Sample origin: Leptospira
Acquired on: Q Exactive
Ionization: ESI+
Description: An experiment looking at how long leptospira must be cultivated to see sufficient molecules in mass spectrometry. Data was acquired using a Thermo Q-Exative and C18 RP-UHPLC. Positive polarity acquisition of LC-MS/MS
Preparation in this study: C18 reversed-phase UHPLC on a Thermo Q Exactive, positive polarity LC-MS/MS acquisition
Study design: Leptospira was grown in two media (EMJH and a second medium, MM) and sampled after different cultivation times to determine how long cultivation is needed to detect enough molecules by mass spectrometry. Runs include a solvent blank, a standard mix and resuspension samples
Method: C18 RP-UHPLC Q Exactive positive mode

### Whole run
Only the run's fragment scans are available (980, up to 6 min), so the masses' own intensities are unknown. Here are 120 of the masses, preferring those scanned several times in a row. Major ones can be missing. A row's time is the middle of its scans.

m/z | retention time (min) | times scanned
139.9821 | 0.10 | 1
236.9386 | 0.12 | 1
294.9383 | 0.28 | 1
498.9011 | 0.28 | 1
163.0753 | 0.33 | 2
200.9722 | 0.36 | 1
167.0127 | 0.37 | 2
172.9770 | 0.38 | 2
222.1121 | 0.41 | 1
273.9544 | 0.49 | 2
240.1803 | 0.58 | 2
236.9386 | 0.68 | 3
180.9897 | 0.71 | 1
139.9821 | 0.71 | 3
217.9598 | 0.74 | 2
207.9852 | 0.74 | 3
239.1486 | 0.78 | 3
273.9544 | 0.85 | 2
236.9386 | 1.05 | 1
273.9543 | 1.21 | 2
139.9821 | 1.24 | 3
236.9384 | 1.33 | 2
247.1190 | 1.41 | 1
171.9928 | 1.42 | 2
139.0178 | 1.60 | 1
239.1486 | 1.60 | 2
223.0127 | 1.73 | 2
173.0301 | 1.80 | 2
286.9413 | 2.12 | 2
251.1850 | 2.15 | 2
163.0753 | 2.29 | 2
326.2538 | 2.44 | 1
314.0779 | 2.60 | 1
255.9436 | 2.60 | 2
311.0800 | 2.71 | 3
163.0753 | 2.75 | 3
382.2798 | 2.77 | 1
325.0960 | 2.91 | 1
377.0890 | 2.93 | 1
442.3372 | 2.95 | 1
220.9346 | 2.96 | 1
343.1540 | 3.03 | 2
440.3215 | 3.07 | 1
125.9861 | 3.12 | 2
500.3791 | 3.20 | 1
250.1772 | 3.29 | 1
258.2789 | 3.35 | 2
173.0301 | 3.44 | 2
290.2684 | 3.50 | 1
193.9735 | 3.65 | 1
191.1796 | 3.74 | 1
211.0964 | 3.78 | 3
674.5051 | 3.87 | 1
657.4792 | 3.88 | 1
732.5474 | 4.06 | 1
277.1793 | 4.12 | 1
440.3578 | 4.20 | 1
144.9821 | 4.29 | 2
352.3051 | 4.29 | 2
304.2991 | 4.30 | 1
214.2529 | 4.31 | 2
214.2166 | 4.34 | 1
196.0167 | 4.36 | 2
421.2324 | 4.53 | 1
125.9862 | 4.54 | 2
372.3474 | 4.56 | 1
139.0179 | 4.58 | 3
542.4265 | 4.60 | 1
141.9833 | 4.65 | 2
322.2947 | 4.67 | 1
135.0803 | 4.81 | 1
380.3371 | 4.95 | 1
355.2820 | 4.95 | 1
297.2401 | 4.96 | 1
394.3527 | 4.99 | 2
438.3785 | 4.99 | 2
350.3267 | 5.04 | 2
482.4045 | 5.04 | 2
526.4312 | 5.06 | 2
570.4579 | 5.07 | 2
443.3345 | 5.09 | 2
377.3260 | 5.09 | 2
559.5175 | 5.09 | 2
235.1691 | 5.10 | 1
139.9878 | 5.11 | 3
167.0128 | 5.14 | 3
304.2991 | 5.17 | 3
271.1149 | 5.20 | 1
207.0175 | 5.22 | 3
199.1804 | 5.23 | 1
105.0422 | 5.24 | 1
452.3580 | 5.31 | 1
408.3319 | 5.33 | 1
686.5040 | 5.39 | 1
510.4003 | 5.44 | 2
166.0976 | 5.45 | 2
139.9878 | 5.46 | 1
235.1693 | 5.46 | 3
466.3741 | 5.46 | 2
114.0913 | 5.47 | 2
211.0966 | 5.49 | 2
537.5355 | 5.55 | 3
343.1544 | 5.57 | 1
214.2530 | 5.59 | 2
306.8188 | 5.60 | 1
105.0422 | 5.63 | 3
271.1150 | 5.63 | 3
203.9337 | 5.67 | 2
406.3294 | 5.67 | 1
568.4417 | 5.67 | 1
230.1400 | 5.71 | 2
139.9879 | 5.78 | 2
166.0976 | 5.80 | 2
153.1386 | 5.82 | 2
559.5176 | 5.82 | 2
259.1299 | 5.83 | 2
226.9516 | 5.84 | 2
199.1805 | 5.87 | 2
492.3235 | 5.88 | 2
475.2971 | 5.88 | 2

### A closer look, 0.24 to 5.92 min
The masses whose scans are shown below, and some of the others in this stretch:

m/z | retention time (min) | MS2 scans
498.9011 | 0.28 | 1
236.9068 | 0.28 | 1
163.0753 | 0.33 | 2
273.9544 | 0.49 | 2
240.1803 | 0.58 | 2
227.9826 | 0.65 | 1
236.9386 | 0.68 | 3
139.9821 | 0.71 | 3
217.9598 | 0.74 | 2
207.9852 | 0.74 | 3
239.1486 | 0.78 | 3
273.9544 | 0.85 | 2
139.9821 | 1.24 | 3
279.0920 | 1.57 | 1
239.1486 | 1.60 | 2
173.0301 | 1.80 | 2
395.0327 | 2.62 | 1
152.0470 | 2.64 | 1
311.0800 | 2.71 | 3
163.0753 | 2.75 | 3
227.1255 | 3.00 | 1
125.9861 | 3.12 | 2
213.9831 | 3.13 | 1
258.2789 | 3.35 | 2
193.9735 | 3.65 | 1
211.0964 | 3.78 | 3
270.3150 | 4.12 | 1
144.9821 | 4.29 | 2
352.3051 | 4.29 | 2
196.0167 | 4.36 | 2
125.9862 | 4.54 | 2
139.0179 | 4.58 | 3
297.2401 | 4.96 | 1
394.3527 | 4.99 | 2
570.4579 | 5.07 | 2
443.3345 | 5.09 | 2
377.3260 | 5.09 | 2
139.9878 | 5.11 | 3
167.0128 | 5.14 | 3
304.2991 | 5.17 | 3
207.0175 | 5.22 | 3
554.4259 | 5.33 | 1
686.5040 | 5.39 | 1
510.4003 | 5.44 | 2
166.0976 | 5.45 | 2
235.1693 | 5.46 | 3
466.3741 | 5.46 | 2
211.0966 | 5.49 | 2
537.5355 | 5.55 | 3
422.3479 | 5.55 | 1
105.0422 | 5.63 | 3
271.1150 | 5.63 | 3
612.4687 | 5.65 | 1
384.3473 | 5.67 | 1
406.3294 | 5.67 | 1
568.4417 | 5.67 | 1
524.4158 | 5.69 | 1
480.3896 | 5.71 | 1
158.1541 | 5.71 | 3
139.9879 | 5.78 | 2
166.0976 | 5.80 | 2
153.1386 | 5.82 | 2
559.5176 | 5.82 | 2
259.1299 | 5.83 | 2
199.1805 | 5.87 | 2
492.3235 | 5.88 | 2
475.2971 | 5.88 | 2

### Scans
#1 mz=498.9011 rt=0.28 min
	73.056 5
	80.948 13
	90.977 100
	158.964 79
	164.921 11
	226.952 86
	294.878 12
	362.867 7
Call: Likely salt cluster ion.

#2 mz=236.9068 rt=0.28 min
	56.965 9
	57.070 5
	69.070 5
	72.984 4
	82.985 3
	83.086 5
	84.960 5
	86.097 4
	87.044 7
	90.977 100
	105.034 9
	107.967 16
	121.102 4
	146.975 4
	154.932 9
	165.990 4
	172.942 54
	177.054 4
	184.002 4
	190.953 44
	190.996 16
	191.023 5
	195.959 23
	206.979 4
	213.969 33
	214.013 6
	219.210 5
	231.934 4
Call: Likely inorganic or metal-containing ion.

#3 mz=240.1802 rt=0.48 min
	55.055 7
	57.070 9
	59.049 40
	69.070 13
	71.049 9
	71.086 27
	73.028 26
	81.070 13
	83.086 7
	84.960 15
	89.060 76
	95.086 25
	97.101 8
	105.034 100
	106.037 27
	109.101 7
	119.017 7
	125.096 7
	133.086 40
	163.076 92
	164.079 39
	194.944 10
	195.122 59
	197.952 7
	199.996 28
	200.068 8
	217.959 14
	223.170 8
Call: Tentative composition C10H26NO5+.

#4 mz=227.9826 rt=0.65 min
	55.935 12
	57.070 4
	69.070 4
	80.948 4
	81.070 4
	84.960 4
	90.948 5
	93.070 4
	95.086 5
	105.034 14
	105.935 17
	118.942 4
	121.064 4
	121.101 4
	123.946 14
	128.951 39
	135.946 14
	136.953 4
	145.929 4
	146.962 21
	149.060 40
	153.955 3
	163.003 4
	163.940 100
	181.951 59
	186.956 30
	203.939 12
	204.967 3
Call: Likely inorganic or metal-containing ion.

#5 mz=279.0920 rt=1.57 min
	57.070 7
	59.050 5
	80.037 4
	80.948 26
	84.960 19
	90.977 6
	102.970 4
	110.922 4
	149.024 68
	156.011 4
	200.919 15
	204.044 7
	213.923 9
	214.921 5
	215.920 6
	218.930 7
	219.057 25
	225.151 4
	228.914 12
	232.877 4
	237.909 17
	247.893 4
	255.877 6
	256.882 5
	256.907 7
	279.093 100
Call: Not annotated.

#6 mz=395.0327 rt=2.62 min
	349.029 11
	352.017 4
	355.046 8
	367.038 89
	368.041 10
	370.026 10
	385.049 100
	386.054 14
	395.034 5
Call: Neutral losses: CO to 367.038, CH2O2 to 349.029.

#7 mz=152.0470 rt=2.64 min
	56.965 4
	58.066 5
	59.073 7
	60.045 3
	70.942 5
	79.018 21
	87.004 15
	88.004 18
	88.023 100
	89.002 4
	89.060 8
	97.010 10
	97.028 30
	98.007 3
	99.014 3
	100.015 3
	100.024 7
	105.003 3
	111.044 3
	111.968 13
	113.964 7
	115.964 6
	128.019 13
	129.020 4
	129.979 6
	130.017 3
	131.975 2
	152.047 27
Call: Unassigned.

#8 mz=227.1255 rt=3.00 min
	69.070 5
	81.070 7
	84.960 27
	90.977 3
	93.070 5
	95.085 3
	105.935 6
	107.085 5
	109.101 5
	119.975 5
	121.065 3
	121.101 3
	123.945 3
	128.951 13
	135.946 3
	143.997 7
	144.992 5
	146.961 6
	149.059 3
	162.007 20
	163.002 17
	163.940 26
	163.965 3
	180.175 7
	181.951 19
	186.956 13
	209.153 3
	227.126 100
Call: Tentative composition C10H20NaO4+. The call may need more than this one scan. Some main peaks are unassigned, so the spectrum may be mixed.

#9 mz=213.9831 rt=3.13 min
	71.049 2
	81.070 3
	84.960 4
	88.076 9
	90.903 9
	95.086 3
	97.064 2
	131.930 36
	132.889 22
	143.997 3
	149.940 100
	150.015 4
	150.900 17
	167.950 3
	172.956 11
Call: Likely inorganic or metal-containing ion.

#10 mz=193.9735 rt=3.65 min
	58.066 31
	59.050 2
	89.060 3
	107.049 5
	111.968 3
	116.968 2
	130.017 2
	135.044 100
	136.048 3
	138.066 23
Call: Unknown.

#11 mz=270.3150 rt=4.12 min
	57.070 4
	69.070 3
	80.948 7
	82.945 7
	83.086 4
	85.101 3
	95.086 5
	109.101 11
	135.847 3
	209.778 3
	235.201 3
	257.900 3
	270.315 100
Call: Composition C18H40N+; not identified further.

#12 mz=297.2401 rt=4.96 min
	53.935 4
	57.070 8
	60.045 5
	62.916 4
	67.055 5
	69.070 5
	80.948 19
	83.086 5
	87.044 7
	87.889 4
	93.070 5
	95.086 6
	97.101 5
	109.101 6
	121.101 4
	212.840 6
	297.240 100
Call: Unassigned.

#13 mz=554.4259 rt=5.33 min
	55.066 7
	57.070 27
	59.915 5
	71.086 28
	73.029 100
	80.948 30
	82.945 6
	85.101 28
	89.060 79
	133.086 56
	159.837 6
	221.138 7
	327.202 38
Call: C28H60NO9+; most likely C28H56O9 as [M+NH4]+. No structure assigned.
Peak formulas, by exact mass:
57.070 C4H9+
71.086 C5H11+
73.029 C3H5O2+
85.101 C6H13+
89.060 C4H9O2+
133.086 C6H13O3+
221.138 C10H21O5+
327.202 C14H31O8+
Structure candidates for C28H56O9 [M+NH4]+, most likely first:
25% CCCCCCCCCCCCCC(=O)OCCOCCOCCOCCOCCOCCOCCO
75% other

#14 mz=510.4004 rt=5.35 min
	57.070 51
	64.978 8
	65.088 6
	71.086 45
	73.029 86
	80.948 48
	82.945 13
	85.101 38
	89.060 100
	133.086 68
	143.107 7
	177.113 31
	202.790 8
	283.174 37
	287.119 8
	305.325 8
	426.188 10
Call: C26H56NO8+; most likely C26H52O8 as [M+NH4]+. No structure assigned. Likely class: Carboxylic acids and derivatives.
Peak formulas, by exact mass:
57.070 C4H9+
71.086 C5H11+
73.029 C3H5O2+
85.101 C6H13+
89.060 C4H9O2+
133.086 C6H13O3+
143.107 C8H15O2+
177.113 C8H17O4+
283.174 C12H27O7+
Structure candidates for C26H52O8 [M+NH4]+, most likely first:
5% CCCCCCCCCCCCCOCCOCCOCCOCCOCCOCCOC=O (in silico)
5% CCCCCCCCCCCCCC(=O)OCCOCCOCCOCCOCCOCCO
90% other

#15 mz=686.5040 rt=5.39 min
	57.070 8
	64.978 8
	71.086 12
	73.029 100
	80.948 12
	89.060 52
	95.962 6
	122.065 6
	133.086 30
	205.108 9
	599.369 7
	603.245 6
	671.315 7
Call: C34H72NO12+; most likely C34H68O12 as [M+NH4]+. No structure assigned. Likely class: Carboxylic acids and derivatives.
Peak formulas, by exact mass:
57.070 C4H9+
71.086 C5H11+
73.029 C3H5O2+
89.060 C4H9O2+
133.086 C6H13O3+
205.108 C9H17O5+
Structure candidates for C34H68O12 [M+NH4]+, most likely first:
17% CCCCCCCCCCCCCOCCOCCOCCOCCOCCOCCOCCOCCOCCOCCC(=O)O
12% CCCCCCCCCCCCCOCCOCCOCCOCCOCCOCCOCCOCCOCCOCCOC=O (in silico)
71% other

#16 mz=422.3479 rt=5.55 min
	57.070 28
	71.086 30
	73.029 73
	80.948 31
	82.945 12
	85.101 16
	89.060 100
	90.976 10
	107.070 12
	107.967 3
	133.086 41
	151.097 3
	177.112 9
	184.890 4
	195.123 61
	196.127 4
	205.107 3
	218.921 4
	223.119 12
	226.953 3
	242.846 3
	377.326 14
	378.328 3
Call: C22H48NO6+; most likely C22H44O6 as [M+NH4]+. No structure assigned. Likely class: Carboxylic acids and derivatives.
Peak formulas, by exact mass:
57.070 C4H9+
71.086 C5H11+
73.029 C3H5O2+
85.101 C6H13+
107.070 C4H11O3+
195.123 C8H19O5+
223.119 C9H19O6+ (C13H29N lost)
377.326 C21H45O5+ (CH3NO lost)
Structure candidates for C22H44O6 [M+NH4]+, most likely first:
20% CCCCCCCCCCCCCOCCOCCOCCOCCOC=O (in silico)
80% other

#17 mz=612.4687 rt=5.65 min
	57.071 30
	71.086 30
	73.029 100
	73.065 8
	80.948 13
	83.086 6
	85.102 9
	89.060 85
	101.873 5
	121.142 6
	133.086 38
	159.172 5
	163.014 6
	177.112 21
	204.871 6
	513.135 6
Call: C31H66NO10+; most likely C31H62O10 as [M+NH4]+. No structure assigned.
Peak formulas, by exact mass:
57.071 C4H9+
71.086 C5H11+
73.029 C3H5O2+
73.065 C4H9O+
83.086 C6H11+
85.102 C6H13+
89.060 C4H9O2+
133.086 C6H13O3+
177.112 C8H17O4+

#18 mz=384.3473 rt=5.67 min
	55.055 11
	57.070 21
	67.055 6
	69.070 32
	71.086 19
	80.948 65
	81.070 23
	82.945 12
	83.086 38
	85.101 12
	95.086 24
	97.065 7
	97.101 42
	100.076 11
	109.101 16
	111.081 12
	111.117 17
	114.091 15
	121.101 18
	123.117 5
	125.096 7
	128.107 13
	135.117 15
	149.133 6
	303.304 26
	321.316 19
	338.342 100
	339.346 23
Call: C23H46NO3+; most likely C23H45NO3 as [M+H]+. No structure assigned.
Peak formulas, by exact mass:
55.055 C4H7+
57.070 C4H9+
67.055 C5H7+
69.070 C5H9+
71.086 C5H11+
81.070 C6H9+
83.086 C6H11+
85.101 C6H13+
95.086 C7H11+
97.065 C6H9O+
97.101 C7H13+
100.076 C5H10NO+
109.101 C8H13+
111.081 C7H11O+
111.117 C8H15+
114.091 C6H12NO+
121.101 C9H13+
123.117 C9H15+
125.096 C8H13O+
128.107 C7H14NO+
135.117 C10H15+
149.133 C11H17+
303.304 C22H39+
321.316 C22H41O+ (CH5NO2 lost)
338.342 C22H44NO+ (CH2O2 lost)

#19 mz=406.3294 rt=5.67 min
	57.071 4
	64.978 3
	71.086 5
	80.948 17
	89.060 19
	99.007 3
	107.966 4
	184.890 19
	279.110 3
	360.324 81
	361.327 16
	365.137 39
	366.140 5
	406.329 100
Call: Comes out with scan 18, and together they fit one molecule, C23H45NO3, as [M+H]+ there and [M+Na]+ here. That would make the ion C23H45NNaO3+.
Peak formulas, by exact mass:
57.071 C4H9+
71.086 C5H11+
99.007 C4H3O3+
360.324 C22H43NNaO+ (CH2O2 lost)
406.329 precursor

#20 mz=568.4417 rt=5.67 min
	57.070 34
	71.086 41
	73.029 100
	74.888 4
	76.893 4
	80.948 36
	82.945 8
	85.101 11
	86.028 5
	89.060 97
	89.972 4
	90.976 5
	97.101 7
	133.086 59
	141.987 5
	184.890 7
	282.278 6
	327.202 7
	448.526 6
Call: C29H62NO9+; most likely C29H58O9 as [M+NH4]+. No structure assigned. Likely class: Carboxylic acids and derivatives.
Peak formulas, by exact mass:
57.070 C4H9+
71.086 C5H11+
73.029 C3H5O2+
85.101 C6H13+
89.060 C4H9O2+
97.101 C7H13+
133.086 C6H13O3+
282.278 C18H36NO+
327.202 C14H31O8+

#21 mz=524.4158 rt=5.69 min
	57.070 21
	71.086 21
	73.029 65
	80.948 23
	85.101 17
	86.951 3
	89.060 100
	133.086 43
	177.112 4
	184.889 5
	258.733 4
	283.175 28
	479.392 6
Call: C27H58NO8+; most likely C27H54O8 as [M+NH4]+. No structure assigned. Likely class: Carboxylic acids and derivatives.
Peak formulas, by exact mass:
57.070 C4H9+
71.086 C5H11+
73.029 C3H5O2+
85.101 C6H13+
283.175 C12H27O7+
479.392 C26H55O7+ (CH3NO lost)
Structure candidates for C27H54O8 [M+NH4]+, most likely first:
14% CCCCCCCCCCCCCCOCCOCCOCCOCCOCCOCCOC=O (in silico)
86% other

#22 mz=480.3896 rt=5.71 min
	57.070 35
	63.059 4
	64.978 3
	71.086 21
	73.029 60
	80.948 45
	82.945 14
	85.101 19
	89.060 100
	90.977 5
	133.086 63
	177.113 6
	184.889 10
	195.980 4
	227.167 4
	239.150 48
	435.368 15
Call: C25H54NO7+; most likely C25H50O7 as [M+NH4]+. No structure assigned. Likely class: Carboxylic acids and derivatives.
Peak formulas, by exact mass:
57.070 C4H9+
71.086 C5H11+
73.029 C3H5O2+
85.101 C6H13+
239.150 C10H23O6+
435.368 C24H51O6+ (CH3NO lost)
Structure candidates for C25H50O7 [M+NH4]+, most likely first:
11% CCCCCCCCCCCCCCOCCOCCOCCOCCOCCOC=O (in silico)
5% CCCCCCCCCCCCCOCCOCCOCCOCCOCCOC(C)=O
84% other

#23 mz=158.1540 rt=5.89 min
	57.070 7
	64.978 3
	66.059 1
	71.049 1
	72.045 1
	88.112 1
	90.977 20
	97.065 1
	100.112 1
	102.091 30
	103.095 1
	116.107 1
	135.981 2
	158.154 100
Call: C9H20NO+; most likely C9H19NO as [M+H]+. No structure assigned.
Peak formulas, by exact mass:
57.070 C4H9+ (C5H11NO lost)
102.091 C5H12NO+ (C4H8 lost)
158.154 precursor
Structure candidates for C9H19NO [M+H]+, most likely first:
4% 3-methyl-N-(2-methylpropyl)butanamide, CC(C)CNC(=O)CC(C)C
4% N,N-dibutylformamide, CCCCN(C=O)CCCC
4% N-(2-methylpropyl)pentanamide, CCCCC(=O)NCC(C)C
88% other

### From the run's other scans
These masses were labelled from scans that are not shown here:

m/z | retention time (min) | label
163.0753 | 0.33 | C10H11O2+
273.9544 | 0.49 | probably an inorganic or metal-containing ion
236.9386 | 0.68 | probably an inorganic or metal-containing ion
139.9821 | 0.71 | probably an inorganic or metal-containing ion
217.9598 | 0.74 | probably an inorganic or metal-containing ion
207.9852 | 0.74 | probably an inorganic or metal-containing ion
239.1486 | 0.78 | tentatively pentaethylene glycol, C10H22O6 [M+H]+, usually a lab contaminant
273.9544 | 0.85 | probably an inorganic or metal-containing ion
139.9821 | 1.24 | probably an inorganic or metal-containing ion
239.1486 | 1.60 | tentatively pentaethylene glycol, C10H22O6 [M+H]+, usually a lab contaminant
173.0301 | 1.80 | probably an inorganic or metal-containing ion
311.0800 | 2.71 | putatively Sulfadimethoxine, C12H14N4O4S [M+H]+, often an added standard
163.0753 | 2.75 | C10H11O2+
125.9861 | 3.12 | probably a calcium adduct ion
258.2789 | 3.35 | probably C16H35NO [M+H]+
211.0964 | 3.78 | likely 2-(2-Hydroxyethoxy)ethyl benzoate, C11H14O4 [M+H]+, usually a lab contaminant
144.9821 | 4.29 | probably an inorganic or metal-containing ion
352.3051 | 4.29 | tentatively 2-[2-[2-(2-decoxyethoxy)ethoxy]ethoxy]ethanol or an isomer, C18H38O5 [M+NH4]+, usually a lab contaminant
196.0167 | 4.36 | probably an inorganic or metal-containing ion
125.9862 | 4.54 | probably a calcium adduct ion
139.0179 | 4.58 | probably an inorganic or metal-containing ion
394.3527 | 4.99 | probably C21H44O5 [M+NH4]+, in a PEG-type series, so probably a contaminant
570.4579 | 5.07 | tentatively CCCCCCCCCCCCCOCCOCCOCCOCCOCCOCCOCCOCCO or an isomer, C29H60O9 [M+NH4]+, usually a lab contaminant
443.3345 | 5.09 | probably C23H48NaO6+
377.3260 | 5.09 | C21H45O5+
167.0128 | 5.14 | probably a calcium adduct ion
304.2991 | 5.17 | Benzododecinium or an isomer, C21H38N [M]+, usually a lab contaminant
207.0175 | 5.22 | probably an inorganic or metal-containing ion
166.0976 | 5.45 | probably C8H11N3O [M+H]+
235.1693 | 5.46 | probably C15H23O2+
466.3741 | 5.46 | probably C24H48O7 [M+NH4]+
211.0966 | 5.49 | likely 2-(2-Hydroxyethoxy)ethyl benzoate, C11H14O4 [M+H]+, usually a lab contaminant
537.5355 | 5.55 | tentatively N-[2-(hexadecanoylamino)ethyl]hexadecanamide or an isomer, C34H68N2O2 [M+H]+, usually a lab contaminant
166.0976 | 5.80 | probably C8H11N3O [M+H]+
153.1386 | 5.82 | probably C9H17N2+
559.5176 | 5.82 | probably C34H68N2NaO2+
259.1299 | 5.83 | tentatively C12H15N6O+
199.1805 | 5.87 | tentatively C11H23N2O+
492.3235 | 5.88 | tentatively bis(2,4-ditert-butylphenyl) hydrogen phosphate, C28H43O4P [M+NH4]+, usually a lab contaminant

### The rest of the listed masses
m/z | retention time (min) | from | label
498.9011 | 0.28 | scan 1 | probably a salt cluster ion
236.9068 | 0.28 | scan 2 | probably an inorganic or metal-containing ion
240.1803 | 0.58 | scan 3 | tentatively C10H26NO5+
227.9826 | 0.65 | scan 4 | probably an inorganic or metal-containing ion
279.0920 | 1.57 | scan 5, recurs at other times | no label (perhaps background, or a peak's tail)
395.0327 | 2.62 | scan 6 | no label
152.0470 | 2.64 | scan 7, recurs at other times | no label (perhaps background, or a peak's tail)
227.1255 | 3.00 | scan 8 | tentatively C10H20NaO4+ (the spectrum may be mixed)
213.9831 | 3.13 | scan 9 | probably an inorganic or metal-containing ion
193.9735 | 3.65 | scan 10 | no label
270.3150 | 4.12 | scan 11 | probably C18H40N+
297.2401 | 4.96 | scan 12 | no label
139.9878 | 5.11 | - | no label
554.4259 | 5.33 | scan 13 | probably C28H56O9 [M+NH4]+
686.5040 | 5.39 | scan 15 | probably C34H68O12 [M+NH4]+
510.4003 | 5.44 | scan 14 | probably C26H52O8 [M+NH4]+
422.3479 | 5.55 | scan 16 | probably C22H44O6 [M+NH4]+
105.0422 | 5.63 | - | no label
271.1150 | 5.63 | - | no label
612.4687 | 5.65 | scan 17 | probably C31H62O10 [M+NH4]+, in a PEG-type series, so probably a contaminant
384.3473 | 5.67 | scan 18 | probably C23H45NO3 [M+H]+
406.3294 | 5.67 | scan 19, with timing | probably [M+Na]+ of the molecule that gives 384.3473 (C23H45NO3)
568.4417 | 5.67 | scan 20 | probably C29H58O9 [M+NH4]+, in a PEG-type series, so probably a contaminant
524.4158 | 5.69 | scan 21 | probably C27H54O8 [M+NH4]+, in a PEG-type series, so probably a contaminant
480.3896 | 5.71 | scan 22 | probably C25H50O7 [M+NH4]+, in a PEG-type series, so probably a contaminant
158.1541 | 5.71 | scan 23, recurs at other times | probably C9H19NO [M+H]+ (perhaps background, or a peak's tail)
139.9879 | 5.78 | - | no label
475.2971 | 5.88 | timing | probably [M+H]+ of the molecule that gives 492.3235 (C28H43O4P), usually a lab contaminant

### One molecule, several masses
- At 5.67 min, 2 masses probably come from one molecule, C23H45NO3: 384.3473 [M+H]+ and 406.3294 [M+Na]+.
- At 5.88 min, 2 masses probably come from one molecule, tentatively bis(2,4-ditert-butylphenyl) hydrogen phosphate (C28H43O4P), usually a lab contaminant: 492.3235 [M+NH4]+ and 475.2971 [M+H]+.